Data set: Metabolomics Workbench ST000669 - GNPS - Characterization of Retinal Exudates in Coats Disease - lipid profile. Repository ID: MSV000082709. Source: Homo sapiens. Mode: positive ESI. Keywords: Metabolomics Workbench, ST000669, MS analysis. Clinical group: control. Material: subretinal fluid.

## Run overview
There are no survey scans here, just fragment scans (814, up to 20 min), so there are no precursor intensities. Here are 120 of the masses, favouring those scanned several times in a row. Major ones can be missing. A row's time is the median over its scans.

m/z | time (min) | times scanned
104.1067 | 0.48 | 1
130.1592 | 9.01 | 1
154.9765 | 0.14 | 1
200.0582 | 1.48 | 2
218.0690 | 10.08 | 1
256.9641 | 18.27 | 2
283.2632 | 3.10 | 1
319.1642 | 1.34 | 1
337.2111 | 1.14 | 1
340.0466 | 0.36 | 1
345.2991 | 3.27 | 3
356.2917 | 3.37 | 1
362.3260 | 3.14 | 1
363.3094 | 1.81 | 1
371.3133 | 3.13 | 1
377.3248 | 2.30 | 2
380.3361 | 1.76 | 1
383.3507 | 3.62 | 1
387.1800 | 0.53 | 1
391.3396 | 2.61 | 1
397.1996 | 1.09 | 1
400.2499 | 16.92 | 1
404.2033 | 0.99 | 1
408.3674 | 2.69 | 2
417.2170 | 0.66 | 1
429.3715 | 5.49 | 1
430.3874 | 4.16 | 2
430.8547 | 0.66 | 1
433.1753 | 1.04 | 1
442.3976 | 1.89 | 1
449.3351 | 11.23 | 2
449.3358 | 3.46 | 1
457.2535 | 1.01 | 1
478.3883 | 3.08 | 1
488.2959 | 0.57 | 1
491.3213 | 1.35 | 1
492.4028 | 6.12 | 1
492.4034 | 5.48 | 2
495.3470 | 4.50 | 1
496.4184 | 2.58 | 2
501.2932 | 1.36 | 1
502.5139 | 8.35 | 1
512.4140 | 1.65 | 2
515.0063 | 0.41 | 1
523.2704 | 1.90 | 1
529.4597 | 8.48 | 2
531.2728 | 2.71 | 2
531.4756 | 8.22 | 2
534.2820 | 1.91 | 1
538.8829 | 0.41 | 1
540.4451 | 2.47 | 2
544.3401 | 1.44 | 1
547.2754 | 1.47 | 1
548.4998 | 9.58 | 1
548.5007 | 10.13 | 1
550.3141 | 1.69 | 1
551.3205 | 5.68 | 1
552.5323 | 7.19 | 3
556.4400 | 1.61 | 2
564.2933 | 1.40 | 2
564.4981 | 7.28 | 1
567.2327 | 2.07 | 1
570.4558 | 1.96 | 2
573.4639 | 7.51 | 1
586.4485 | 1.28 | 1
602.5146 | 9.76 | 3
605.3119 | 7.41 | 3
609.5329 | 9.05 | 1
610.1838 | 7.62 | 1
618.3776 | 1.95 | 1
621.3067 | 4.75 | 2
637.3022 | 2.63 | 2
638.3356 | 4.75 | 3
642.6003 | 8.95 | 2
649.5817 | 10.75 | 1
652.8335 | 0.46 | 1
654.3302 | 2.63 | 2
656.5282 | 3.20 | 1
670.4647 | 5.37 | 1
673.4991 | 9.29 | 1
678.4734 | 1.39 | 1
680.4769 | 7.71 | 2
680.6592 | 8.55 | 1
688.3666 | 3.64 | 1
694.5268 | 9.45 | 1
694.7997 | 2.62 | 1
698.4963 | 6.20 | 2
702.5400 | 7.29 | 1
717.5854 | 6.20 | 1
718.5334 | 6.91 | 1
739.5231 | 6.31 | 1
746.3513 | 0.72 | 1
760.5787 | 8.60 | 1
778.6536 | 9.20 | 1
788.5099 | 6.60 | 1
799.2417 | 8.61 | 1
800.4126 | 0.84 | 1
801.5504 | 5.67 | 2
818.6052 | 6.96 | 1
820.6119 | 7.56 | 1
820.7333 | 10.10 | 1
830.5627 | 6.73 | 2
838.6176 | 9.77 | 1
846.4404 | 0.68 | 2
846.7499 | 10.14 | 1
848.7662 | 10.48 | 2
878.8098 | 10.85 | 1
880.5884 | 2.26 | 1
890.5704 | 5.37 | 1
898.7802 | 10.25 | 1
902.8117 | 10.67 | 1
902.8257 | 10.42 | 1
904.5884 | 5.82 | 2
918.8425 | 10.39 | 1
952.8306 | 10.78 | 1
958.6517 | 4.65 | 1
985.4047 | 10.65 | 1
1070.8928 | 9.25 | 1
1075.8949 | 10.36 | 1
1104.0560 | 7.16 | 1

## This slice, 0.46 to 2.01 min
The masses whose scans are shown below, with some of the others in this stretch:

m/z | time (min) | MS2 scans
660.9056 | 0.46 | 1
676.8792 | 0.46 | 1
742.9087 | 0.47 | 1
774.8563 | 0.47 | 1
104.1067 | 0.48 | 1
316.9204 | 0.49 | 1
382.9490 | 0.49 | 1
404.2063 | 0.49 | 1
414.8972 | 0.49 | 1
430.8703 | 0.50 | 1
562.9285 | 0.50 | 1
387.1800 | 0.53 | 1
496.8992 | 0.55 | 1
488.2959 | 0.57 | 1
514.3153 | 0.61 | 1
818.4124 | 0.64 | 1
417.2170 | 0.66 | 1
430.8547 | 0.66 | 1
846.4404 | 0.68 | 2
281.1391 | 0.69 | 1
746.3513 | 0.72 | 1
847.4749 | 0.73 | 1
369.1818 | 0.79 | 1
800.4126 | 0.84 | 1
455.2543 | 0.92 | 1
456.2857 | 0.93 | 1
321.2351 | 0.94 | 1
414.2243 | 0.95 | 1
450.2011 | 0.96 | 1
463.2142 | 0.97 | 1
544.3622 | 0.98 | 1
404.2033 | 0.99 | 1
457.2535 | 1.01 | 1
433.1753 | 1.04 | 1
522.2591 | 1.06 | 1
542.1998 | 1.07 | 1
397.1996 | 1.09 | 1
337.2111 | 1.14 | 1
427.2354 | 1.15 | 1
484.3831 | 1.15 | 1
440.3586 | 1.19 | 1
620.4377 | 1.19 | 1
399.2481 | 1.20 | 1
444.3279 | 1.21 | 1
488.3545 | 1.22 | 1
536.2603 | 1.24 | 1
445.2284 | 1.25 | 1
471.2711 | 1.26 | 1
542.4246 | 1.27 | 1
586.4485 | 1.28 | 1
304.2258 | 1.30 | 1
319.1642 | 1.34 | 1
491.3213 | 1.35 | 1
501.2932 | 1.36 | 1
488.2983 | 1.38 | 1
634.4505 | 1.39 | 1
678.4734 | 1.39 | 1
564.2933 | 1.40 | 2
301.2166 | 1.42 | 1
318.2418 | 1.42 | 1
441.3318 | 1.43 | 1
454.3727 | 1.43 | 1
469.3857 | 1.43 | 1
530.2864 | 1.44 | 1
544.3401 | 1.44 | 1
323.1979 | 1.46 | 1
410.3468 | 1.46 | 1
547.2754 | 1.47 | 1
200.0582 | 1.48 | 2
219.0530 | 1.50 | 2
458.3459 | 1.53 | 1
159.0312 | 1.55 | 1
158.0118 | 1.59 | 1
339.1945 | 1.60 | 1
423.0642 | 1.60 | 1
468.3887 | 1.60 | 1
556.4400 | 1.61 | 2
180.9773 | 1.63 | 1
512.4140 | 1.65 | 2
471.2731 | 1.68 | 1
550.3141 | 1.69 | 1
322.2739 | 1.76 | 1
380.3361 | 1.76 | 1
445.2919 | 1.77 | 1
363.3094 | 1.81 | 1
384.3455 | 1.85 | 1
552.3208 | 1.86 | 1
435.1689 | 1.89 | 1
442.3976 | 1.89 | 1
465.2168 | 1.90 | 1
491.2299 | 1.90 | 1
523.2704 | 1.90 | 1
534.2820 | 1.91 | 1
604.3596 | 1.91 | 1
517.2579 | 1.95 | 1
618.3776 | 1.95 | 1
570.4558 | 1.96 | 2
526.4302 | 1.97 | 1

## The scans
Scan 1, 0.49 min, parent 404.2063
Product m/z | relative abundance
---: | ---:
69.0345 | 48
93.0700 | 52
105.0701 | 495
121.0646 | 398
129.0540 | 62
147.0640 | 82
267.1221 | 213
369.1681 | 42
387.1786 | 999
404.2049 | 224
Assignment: Likely formula C22H26O6 ([M+NH4]+, ion C22H30NO6+). Estimated probability 0.99.
Assigned peaks: 404.2049 precursor | 387.1786 C22H27O6+ loss of NH3 | 369.1681 C22H25O5+ loss of H2O + NH3 | 267.1221 C14H19O5+ loss of C8H11NO | 147.0640 C6H11O4+ | 129.0540 C6H9O3+ | 121.0646 C8H9O+ | 105.0701 C8H9+ | 93.0700 C7H9+ | 69.0345 C4H5O+
Structure candidates for C22H26O6 [M+NH4]+, most likely first: Cc1ccc(C2OC3COC(c4ccc(C)cc4)OC3C(C(O)CO)O2)cc1 (0.47) | Cc1cccc(C2OC3COC(c4cccc(C)c4)OC3C(C(O)CO)O2)c1 (0.06) | Cc1ccccc1C1OC2COC(c3ccccc3C)OC2C(C(O)CO)O1 (0.05) | Cc1ccc(C2OCC(C3OC(c4ccc(C)cc4)OC3C(O)CO)O2)cc1 (0.04) | other (0.38)

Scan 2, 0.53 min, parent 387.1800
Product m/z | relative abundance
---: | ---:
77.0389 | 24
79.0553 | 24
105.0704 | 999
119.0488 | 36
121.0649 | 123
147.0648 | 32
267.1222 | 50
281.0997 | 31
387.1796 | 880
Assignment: Elutes with scan 1, and the two masses fit one molecule, C22H26O6, as [M+NH4]+ there and [M+H]+ here. So this ion is probably C22H27O6+.
Assigned peaks: 387.1796 precursor | 267.1222 C14H19O5+ loss of C8H8O | 121.0649 C8H9O+ | 105.0704 C8H9+
Structure candidates for C22H26O6 [M+H]+, most likely first: Cc1ccc(C2OC3COC(c4ccc(C)cc4)OC3C(C(O)CO)O2)cc1 (0.51) | Cc1ccc(C2OCC(C3OC(c4ccc(C)cc4)OC3C(O)CO)O2)cc1 (0.05) | Cc1ccc(C2OCC(C(O)C(O)C3COC(c4ccc(C)cc4)O3)O2)cc1 (0.04) | other (0.40)

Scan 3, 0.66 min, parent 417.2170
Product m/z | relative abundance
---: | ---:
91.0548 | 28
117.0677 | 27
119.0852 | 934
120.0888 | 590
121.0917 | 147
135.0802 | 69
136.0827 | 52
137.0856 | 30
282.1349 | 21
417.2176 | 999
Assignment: Best formula C23H29FN2O4 as [M+H]+; not identified further.

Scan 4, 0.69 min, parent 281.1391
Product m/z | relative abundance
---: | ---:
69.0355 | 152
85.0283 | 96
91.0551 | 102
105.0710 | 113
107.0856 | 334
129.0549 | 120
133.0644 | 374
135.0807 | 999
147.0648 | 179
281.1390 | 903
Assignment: Composition C15H21O5+; not identified further. Estimated probability 0.99.
Assigned peaks: 281.1390 precursor | 147.0648 C6H11O4+ loss of C9H10O | 135.0807 C9H11O+ loss of C6H10O4 | 133.0644 C9H9O+ loss of C6H12O4 | 129.0549 C6H9O3+ loss of C9H12O2 | 107.0856 C8H11+ loss of C7H10O5 | 105.0710 C8H9+ loss of C7H12O5 | 91.0551 C7H7+ loss of C8H14O5 | 85.0283 C4H5O2+ loss of C11H16O3

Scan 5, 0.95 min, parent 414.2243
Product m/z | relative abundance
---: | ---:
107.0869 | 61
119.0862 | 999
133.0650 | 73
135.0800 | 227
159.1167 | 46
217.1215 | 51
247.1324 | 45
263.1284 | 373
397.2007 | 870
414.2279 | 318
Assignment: Composition C24H32NO5+; not identified further. Estimated probability 0.99.
Assigned peaks: 414.2279 precursor | 397.2007 C24H29O5+ loss of NH3 | 263.1284 C15H19O4+ loss of C9H13NO | 247.1324 C15H19O3+ loss of C9H13NO2 | 217.1215 C14H17O2+ loss of C10H15NO3 | 159.1167 C12H15+ | 135.0800 C9H11O+ | 133.0650 C9H9O+ | 119.0862 C9H11+ | 107.0869 C8H11+

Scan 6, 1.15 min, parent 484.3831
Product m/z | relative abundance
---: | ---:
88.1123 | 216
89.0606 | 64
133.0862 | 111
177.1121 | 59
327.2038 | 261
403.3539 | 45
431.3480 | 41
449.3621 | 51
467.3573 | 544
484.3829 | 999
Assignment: Composition C24H54NO8+; not identified further. Estimated probability 0.99.
Assigned peaks: 484.3829 precursor | 467.3573 C24H51O8+ loss of NH3 | 327.2038 C14H31O8+ loss of C10H23N | 177.1121 C8H17O4+ | 133.0862 C6H13O3+ | 89.0606 C4H9O2+

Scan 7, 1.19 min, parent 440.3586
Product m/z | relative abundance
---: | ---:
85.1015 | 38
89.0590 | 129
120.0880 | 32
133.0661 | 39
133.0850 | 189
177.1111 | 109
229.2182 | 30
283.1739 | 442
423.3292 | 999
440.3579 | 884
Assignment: Tentatively CCCCCCCCCCOCCOCCOCCOCCOCCOCCO or a related isomer (C22H46O7, [M+NH4]+). Estimated probability 0.59.
Assigned peaks: 440.3579 precursor | 423.3292 C22H47O7+ loss of NH3 | 283.1739 C12H27O7+ loss of C10H23N | 177.1111 C8H17O4+ | 133.0850 C6H13O3+ | 89.0590 C4H9O2+

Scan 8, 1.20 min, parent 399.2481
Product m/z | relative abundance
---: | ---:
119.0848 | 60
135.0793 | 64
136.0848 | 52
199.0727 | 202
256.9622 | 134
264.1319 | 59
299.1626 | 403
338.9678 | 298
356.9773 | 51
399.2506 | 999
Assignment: Best structure, with high confidence: Tri(butoxyethyl)phosphate, CCCCOCCOP(=O)(OCCOCCCC)OCCOCCCC (C18H39O7P, [M+H]+). Estimated probability 0.92. Likely class: Organic phosphoric acids and derivatives.
Assigned peaks: 399.2506 precursor | 299.1626 C12H28O6P+ loss of C6H12O | 199.0727 C6H16O5P+ | 135.0793 C9H11O+ | 119.0848 C9H11+
Structure candidates for C18H39O7P [M+H]+, most likely first: Tri(butoxyethyl)phosphate, CCCCOCCOP(=O)(OCCOCCCC)OCCOCCCC (0.92) | other (0.08)

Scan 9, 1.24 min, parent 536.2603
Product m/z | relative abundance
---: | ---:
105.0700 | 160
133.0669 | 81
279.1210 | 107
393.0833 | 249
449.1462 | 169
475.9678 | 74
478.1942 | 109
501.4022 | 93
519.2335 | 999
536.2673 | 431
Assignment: Mass differences fit NH3 to 519.2335. Low-mass fragments fit 105.0700 C8H9+. Candidate ion formulas, none certain: C23H42N3O9S+, score 0.13. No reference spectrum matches.

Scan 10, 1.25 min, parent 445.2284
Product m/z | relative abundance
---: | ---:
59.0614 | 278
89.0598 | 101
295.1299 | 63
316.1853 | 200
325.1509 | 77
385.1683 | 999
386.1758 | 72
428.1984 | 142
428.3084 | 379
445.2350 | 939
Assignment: Mass differences fit C5H7NO3 to 316.1853. Low-mass fragments fit 89.0598 C4H9O2+, 59.0614 C2H7N2+. No formula scored well. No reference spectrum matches.

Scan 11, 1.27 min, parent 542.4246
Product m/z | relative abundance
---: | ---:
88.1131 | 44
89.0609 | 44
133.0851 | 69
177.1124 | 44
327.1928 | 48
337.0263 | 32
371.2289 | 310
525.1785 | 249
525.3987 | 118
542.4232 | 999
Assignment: Tentatively CCCCCCCCCCCOCCOCCOCCOCCOCCOCCOCCOCCO or a related isomer (C27H56O9, [M+NH4]+). Estimated probability 0.62.
Assigned peaks: 542.4232 precursor | 525.3987 C27H57O9+ loss of NH3 | 371.2289 C16H35O9+ loss of C11H25N | 177.1124 C8H17O4+ | 133.0851 C6H13O3+ | 89.0609 C4H9O2+

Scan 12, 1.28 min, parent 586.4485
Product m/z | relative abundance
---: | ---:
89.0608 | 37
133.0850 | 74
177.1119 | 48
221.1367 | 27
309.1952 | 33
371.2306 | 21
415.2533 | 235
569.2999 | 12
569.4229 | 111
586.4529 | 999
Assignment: Tentatively CCCCCCCCCCCOCCOCCOCCOCCOCCOCCOCCOCCOCCO or a related isomer (C29H60O10, [M+NH4]+). Estimated probability 0.50.
Assigned peaks: 586.4529 precursor | 569.4229 C29H61O10+ loss of NH3 | 415.2533 C18H39O10+ loss of C11H25N | 371.2306 C16H35O9+ | 221.1367 C10H21O5+ | 177.1119 C8H17O4+ | 133.0850 C6H13O3+ | 89.0608 C4H9O2+
Structure candidates for C29H60O10 [M+NH4]+, most likely first: CCCCCCCCCCCOCCOCCOCCOCCOCCOCCOCCOCCOCCO (0.24) | CCCCCCCCCC(C)OCCOCCOCCOCCOCCOCCOCCOCCOCCO (in silico) (0.05) | other (0.71)

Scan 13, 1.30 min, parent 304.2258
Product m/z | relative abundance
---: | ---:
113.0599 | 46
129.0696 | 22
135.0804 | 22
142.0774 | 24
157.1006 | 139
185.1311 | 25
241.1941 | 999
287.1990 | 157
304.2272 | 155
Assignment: Composition C19H30NO2+; not identified further. Estimated probability 0.94.
Assigned peaks: 304.2272 precursor | 287.1990 C19H27O2+ loss of NH3 | 241.1941 C18H25+ loss of CH5NO2 | 157.1006 C12H13+ loss of C7H17NO2 | 113.0599 C6H9O2+ loss of C13H21N

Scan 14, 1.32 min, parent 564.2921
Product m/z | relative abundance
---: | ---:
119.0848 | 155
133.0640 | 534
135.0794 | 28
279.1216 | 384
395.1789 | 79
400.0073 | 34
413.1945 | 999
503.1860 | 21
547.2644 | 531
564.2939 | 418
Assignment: Likely formula C33H38O7 ([M+NH4]+, ion C33H42NO7+). Estimated probability 0.77.
Assigned peaks: 564.2939 precursor | 547.2644 C33H39O7+ loss of NH3 | 413.1945 C24H29O6+ loss of C9H13NO | 279.1216 C15H19O5+ | 133.0640 C9H9O+ | 119.0848 C9H11+

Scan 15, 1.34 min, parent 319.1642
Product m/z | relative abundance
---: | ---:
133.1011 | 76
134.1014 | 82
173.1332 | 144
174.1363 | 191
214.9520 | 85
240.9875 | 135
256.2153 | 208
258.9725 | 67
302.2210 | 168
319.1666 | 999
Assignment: Low-mass fragments fit 173.1332 C13H17+, 133.1011 C10H13+. No formula scored well. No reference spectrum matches.

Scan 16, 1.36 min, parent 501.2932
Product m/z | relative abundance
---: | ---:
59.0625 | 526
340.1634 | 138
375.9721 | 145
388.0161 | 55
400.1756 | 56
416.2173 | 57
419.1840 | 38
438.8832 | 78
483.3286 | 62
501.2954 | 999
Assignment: Tentative composition C28H41N2O6+. This ion alone may not settle the call.

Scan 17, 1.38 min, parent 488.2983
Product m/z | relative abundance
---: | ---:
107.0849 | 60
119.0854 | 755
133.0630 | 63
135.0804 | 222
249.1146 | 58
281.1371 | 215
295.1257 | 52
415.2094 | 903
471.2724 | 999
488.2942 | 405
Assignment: Mass differences fit NH3 to 471.2724. Low-mass fragments fit 119.0854 C9H11+. No formula scored well. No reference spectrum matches.

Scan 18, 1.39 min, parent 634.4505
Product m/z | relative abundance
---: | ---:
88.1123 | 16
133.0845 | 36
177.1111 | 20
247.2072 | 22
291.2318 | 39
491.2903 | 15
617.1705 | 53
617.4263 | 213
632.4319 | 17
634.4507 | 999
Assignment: Tentatively Nonoxynol-9, CCCCCCCCCc1ccc(OCCOCCOCCOCCOCCOCCOCCOCCOCCO)cc1 (C33H60O10, [M+NH4]+). Estimated probability 0.63.
Assigned peaks: 634.4507 precursor | 617.4263 C33H61O10+ loss of NH3 | 291.2318 C19H31O2+ | 247.2072 C17H27O+ | 177.1111 C8H17O4+ | 133.0845 C6H13O3+
Structure candidates for C33H60O10 [M+NH4]+, most likely first: Nonoxynol-9, CCCCCCCCCc1ccc(OCCOCCOCCOCCOCCOCCOCCOCCOCCO)cc1 (0.63) | CCC(C)CCC(CC)c1ccc(OCCOCCOCCOCCOCCOCCOCCOCCOCCO)cc1 (0.07) | CCC(C)CC(C)(CC)c1ccc(OCCOCCOCCOCCOCCOCCOCCOCCOCCO)cc1 (0.06) | CCCCCCC(C)(C)c1ccc(OCCOCCOCCOCCOCCOCCOCCOCCOCCO)cc1 (0.04) | other (0.20)

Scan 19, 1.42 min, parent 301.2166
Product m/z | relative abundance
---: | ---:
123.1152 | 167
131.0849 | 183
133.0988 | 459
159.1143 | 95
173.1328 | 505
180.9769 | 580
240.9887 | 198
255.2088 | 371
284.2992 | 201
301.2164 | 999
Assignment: Composition C20H29O2+; not identified further.

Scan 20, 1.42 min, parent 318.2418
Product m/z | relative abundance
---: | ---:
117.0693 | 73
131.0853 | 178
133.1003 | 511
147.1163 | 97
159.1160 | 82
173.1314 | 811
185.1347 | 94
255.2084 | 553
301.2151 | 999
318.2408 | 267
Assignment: Composition C20H32NO2+; not identified further. Estimated probability 1.00.
Assigned peaks: 318.2408 precursor | 301.2151 C20H29O2+ loss of NH3 | 255.2084 C19H27+ loss of CH5NO2 | 173.1314 C13H17+ loss of C7H15NO2 | 159.1160 C12H15+ loss of C8H17NO2 | 147.1163 C11H15+ loss of C9H17NO2 | 133.1003 C10H13+ loss of C10H19NO2 | 131.0853 C10H11+ loss of C10H21NO2 | 117.0693 C9H9+

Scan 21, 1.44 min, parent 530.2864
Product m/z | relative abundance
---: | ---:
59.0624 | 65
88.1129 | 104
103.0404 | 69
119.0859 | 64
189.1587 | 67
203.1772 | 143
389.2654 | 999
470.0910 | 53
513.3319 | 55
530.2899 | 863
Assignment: Low-mass fragments fit 119.0859 C9H11+, 88.1129 C5H14N+. No formula scored well. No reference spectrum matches.

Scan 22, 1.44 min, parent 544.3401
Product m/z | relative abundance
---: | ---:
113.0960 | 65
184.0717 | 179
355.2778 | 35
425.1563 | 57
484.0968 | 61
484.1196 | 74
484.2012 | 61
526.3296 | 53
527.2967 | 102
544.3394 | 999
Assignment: Composition C28H51NO7P+; not identified further. A better scan would help confirm this.

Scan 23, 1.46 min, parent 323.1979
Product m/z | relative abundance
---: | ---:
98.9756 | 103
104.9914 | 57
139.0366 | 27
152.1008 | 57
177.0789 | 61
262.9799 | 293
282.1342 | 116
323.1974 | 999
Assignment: Composition C20H28NaO2+; not identified further. This ion alone may not settle the call.

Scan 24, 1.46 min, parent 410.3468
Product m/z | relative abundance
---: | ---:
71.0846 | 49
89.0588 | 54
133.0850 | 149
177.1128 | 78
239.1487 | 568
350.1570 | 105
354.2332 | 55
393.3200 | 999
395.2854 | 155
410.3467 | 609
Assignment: Likely formula C21H44O6 ([M+NH4]+, ion C21H48NO6+). A better scan would help confirm this. Estimated probability 0.89.
Assigned peaks: 410.3467 precursor | 393.3200 C21H45O6+ loss of NH3 | 239.1487 C10H23O6+ loss of C11H25N | 71.0846 C5H11+
Structure candidates for C21H44O6 [M+NH4]+, most likely first: 2-[2-[2-[2-(2-undecoxyethoxy)ethoxy]ethoxy]ethoxy]ethanol, CCCCCCCCCCCOCCOCCOCCOCCOCCO (0.25) | CCCCCCCC(C)CCOCCOCCOCCOCCOCCO (0.04) | CCCCCCCCCC(C)OCCOCCOCCOCCOCCO (0.04) | CCCCCCCCC(C)COCCOCCOCCOCCOCCO (0.03) | other (0.64)

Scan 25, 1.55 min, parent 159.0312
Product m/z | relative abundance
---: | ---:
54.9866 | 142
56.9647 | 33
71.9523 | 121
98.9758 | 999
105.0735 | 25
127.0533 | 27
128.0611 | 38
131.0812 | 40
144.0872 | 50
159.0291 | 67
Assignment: Likely inorganic or metal-containing ion. Estimated probability 0.80.

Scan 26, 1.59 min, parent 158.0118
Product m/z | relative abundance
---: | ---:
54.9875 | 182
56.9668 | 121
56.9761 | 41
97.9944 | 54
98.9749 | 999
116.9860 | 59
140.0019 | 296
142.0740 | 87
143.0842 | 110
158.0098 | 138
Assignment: Likely inorganic or metal-containing ion. Estimated probability 0.80.

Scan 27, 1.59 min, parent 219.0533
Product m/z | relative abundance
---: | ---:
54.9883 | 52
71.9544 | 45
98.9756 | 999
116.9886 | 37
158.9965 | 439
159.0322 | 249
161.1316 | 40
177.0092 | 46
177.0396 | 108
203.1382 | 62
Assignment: Likely metal adduct ion. Estimated probability 0.60.

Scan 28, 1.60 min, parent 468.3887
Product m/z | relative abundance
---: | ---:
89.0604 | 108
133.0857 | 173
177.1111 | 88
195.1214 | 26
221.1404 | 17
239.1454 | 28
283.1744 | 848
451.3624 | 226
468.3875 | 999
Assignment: Likely formula C24H50O7 ([M+NH4]+, ion C24H54NO7+). Estimated probability 0.98.
Assigned peaks: 468.3875 precursor | 451.3624 C24H51O7+ loss of NH3 | 283.1744 C12H27O7+ loss of C12H27N
Structure candidates for C24H50O7 [M+NH4]+, most likely first: Hexaethylene glycol monododecyl ether, CCCCCCCCCCCCOCCOCCOCCOCCOCCOCCO (0.45) | CCCCCCCCCCC(C)OCCOCCOCCOCCOCCOCCO (in silico) (0.04) | CCCCCCCC(CCCC)OCCOCCOCCOCCOCCOCCO (0.03) | other (0.48)

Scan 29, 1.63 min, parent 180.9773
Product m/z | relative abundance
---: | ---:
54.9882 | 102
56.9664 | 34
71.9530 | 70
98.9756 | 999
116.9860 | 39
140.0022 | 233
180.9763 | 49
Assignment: Likely inorganic or metal-containing ion. Estimated probability 0.80.

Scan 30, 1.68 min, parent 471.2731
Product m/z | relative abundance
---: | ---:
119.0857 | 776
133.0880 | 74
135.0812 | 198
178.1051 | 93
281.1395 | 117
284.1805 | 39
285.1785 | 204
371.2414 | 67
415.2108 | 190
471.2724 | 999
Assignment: Mass differences fit C4H8 to 415.2108. Low-mass fragments fit 119.0857 C9H11+. No formula scored well. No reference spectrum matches.

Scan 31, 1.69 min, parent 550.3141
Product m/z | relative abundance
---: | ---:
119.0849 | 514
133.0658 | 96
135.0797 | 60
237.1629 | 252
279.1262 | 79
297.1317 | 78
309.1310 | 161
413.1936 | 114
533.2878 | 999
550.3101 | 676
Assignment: Mass differences fit NH3 to 533.2878. Candidate ion formulas, none certain: C33H44NO6+, score 0.73; C28H44N3O8+, score 0.12. Assuming C33H44NO6+: peaks explained: 533.2878 C33H41O6+, 413.1936 C24H29O6+, 309.1310 C16H21O6+, 297.1317 C15H21O6+, 237.1629 C18H21+, 135.0797 C9H11O+, 133.0658 C9H9O+, 119.0849 C9H11+. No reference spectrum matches.

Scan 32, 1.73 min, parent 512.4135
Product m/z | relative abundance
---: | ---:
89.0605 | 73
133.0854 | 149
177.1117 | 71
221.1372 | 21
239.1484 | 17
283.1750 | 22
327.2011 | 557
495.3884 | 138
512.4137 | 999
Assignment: Likely formula C26H54O8 ([M+NH4]+, ion C26H58NO8+). Estimated probability 0.97.
Assigned peaks: 512.4137 precursor | 495.3884 C26H55O8+ loss of NH3 | 327.2011 C14H31O8+ loss of C12H27N | 177.1117 C8H17O4+ | 133.0854 C6H13O3+ | 89.0605 C4H9O2+
Structure candidates for C26H54O8 [M+NH4]+, most likely first: Dodecylheptaglycol, CCCCCCCCCCCCOCCOCCOCCOCCOCCOCCOCCO (0.18) | CCCCCCCCCCC(C)OCCOCCOCCOCCOCCOCCOCCO (in silico) (0.07) | CCCCCCCC(CCCC)OCCOCCOCCOCCOCCOCCOCCO (0.06) | other (0.69)

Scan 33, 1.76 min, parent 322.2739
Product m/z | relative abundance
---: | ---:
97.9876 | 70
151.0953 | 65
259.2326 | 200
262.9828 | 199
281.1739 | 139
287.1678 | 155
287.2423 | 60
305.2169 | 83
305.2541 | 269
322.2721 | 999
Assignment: Tentative composition C20H36NO2+. A better scan would help confirm this.

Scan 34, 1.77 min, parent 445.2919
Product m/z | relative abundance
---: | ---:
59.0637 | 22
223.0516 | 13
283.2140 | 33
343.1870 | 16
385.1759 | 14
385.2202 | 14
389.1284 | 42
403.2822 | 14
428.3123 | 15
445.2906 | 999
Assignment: Tentative composition C22H46KO6+. This ion alone may not settle the call.

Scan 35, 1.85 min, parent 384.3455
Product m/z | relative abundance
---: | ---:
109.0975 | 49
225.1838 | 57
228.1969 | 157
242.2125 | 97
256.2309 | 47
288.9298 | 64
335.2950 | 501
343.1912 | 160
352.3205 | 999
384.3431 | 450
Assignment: Likely formula C23H45NO3 ([M+H]+, ion C23H46NO3+). Estimated probability 0.93.
Assigned peaks: 384.3431 precursor | 352.3205 C22H42NO2+ loss of CH4O | 335.2950 C22H39O2+ | 242.2125 C14H28NO2+ loss of C9H18O | 228.1969 C13H26NO2+ loss of C10H20O | 225.1838 C14H25O2+ loss of C9H21NO

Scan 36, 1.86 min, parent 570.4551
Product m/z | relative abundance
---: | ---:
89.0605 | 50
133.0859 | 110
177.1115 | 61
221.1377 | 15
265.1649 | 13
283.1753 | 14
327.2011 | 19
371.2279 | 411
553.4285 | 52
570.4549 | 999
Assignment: Likely formula C29H60O9 ([M+NH4]+, ion C29H64NO9+). Estimated probability 0.96. Likely class: Organooxygen compounds.
Assigned peaks: 570.4549 precursor | 553.4285 C29H61O9+ loss of NH3 | 371.2279 C16H35O9+ loss of C13H29N | 327.2011 C14H31O8+ | 177.1115 C8H17O4+ | 133.0859 C6H13O3+ | 89.0605 C4H9O2+
Structure candidates for C29H60O9 [M+NH4]+, most likely first: CCCCCCCCCCCC(C)OCCOCCOCCOCCOCCOCCOCCOCCO (0.23) | CCCCCCCCCCCCCOCCOCCOCCOCCOCCOCCOCCOCCO (0.06) | CCCCCCC(CCCCCC)OCCOCCOCCOCCOCCOCCOCCOCCO (in silico) (0.03) | other (0.68)

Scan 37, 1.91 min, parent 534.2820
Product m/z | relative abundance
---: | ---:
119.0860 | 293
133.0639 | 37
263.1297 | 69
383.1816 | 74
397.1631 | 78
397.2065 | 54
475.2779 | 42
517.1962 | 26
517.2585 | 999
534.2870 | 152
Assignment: Mass differences fit NH3 to 517.2585. Low-mass fragments fit 119.0860 C9H11+. Candidate ion formulas, none certain: C25H45NO9P+, score 0.15. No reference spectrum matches.

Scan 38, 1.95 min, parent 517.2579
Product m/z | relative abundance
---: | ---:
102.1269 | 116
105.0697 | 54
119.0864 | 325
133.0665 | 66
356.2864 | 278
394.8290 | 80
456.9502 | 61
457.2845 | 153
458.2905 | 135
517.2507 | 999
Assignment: Low-mass fragments fit 119.0864 C9H11+, 102.1269 C6H16N+. No formula scored well. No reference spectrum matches.

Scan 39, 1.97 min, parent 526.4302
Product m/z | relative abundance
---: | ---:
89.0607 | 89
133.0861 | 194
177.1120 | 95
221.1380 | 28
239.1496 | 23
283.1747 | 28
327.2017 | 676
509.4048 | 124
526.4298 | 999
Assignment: Likely formula C27H56O8 ([M+NH4]+, ion C27H60NO8+). Estimated probability 0.92.
Assigned peaks: 526.4298 precursor | 509.4048 C27H57O8+ loss of NH3 | 327.2017 C14H31O8+ loss of C13H29N | 283.1747 C12H27O7+

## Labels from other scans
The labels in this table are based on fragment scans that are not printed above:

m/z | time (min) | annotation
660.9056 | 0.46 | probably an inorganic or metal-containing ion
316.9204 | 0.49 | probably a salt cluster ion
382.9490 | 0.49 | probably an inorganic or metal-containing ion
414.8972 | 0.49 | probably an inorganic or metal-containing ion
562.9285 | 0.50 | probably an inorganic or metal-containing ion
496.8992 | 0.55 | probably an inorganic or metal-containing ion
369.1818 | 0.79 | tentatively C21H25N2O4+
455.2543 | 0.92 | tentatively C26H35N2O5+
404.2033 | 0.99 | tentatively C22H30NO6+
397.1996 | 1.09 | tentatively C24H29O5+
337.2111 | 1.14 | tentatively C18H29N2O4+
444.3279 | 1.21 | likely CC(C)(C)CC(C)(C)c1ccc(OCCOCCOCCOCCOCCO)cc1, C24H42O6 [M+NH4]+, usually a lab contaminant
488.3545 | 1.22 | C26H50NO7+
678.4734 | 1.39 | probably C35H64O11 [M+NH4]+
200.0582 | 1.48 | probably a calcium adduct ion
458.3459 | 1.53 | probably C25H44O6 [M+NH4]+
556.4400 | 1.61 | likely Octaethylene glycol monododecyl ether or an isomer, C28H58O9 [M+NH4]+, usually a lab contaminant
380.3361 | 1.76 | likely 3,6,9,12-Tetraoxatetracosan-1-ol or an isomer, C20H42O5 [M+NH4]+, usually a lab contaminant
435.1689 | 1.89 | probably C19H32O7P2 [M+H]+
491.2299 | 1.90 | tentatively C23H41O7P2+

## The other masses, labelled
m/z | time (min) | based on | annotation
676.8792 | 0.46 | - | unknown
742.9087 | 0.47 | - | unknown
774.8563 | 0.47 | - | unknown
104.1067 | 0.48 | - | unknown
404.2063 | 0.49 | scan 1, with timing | probably [M+NH4]+ of the molecule that gives 387.1800 (C22H26O6)
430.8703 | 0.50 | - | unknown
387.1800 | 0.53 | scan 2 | probably C22H26O6 [M+H]+
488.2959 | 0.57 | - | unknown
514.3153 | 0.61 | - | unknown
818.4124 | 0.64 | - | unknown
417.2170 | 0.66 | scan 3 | probably C23H29FN2O4 [M+H]+
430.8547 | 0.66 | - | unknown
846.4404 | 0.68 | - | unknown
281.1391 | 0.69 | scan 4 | C15H21O5+
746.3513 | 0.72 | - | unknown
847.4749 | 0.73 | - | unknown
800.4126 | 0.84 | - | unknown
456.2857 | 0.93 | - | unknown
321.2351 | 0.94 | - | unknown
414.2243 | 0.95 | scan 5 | C24H32NO5+
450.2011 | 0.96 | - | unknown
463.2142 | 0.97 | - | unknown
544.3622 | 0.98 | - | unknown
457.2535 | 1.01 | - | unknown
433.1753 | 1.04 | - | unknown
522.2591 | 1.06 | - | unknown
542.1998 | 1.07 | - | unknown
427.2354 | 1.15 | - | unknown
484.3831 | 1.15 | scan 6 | C24H54NO8+
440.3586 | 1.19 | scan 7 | tentatively CCCCCCCCCCOCCOCCOCCOCCOCCOCCO or an isomer, C22H46O7 [M+NH4]+, usually a lab contaminant
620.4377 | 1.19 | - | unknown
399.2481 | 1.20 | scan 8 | Tri(butoxyethyl)phosphate, C18H39O7P [M+H]+, usually a lab contaminant
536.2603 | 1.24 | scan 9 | unknown
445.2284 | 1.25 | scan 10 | unknown
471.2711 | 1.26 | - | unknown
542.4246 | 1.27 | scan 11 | tentatively CCCCCCCCCCCOCCOCCOCCOCCOCCOCCOCCOCCO or an isomer, C27H56O9 [M+NH4]+, usually a lab contaminant
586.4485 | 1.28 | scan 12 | tentatively CCCCCCCCCCCOCCOCCOCCOCCOCCOCCOCCOCCOCCO or an isomer, C29H60O10 [M+NH4]+, usually a lab contaminant
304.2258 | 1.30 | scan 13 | C19H30NO2+
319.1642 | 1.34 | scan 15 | unknown
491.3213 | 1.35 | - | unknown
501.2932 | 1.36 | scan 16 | tentatively C28H41N2O6+
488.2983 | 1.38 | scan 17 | unknown
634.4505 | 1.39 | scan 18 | tentatively Nonoxynol-9, C33H60O10 [M+NH4]+, usually a lab contaminant
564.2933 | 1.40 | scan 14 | probably C33H38O7 [M+NH4]+
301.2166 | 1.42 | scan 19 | probably C20H29O2+
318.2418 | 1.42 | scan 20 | C20H32NO2+
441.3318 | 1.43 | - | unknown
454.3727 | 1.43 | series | probably an ethoxylated polymer, one of a series 44.026 Da apart in neutral mass
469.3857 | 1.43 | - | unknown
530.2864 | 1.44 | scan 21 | unknown
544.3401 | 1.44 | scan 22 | probably C28H51NO7P+
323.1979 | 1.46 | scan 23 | probably C20H28NaO2+
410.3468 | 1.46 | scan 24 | probably C21H44O6 [M+NH4]+, in a PEG-type series, so probably a contaminant
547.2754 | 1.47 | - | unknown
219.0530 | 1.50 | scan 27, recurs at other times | probably a metal adduct ion (perhaps background, or a peak's tail)
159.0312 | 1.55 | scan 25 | probably an inorganic or metal-containing ion
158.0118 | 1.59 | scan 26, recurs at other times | probably an inorganic or metal-containing ion (perhaps background, or a peak's tail)
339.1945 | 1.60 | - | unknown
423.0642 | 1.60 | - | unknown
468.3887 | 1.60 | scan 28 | probably C24H50O7 [M+NH4]+, in a PEG-type series, so probably a contaminant
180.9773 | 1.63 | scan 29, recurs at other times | probably an inorganic or metal-containing ion (perhaps background, or a peak's tail)
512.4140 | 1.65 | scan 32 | probably C26H54O8 [M+NH4]+, in a PEG-type series, so probably a contaminant
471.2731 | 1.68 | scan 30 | unknown
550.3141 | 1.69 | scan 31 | unknown
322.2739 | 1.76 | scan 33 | tentatively C20H36NO2+
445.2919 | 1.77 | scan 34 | tentatively C22H46KO6+
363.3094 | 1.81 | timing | probably [M+H]+ of the molecule that gives 380.3361 (likely 3,6,9,12-Tetraoxatetracosan-1-ol or an isomer), usually a lab contaminant
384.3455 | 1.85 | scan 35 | probably C23H45NO3 [M+H]+
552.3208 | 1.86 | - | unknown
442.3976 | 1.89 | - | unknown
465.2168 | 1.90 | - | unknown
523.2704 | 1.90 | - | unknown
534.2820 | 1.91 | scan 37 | unknown
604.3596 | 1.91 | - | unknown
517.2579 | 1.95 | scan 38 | unknown
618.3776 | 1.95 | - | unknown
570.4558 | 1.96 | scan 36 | probably C29H60O9 [M+NH4]+, in a PEG-type series, so probably a contaminant
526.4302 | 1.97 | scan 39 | probably C27H56O8 [M+NH4]+, in a PEG-type series, so probably a contaminant

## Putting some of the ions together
- At 0.53 min, 2 masses probably come from one molecule, C22H26O6: 387.1800 [M+H]+ and 404.2063 [M+NH4]+.
- At 1.76 min, 2 masses probably come from one molecule, likely 3,6,9,12-Tetraoxatetracosan-1-ol or an isomer (C20H42O5), usually a lab contaminant: 380.3361 [M+NH4]+ and 363.3094 [M+H]+.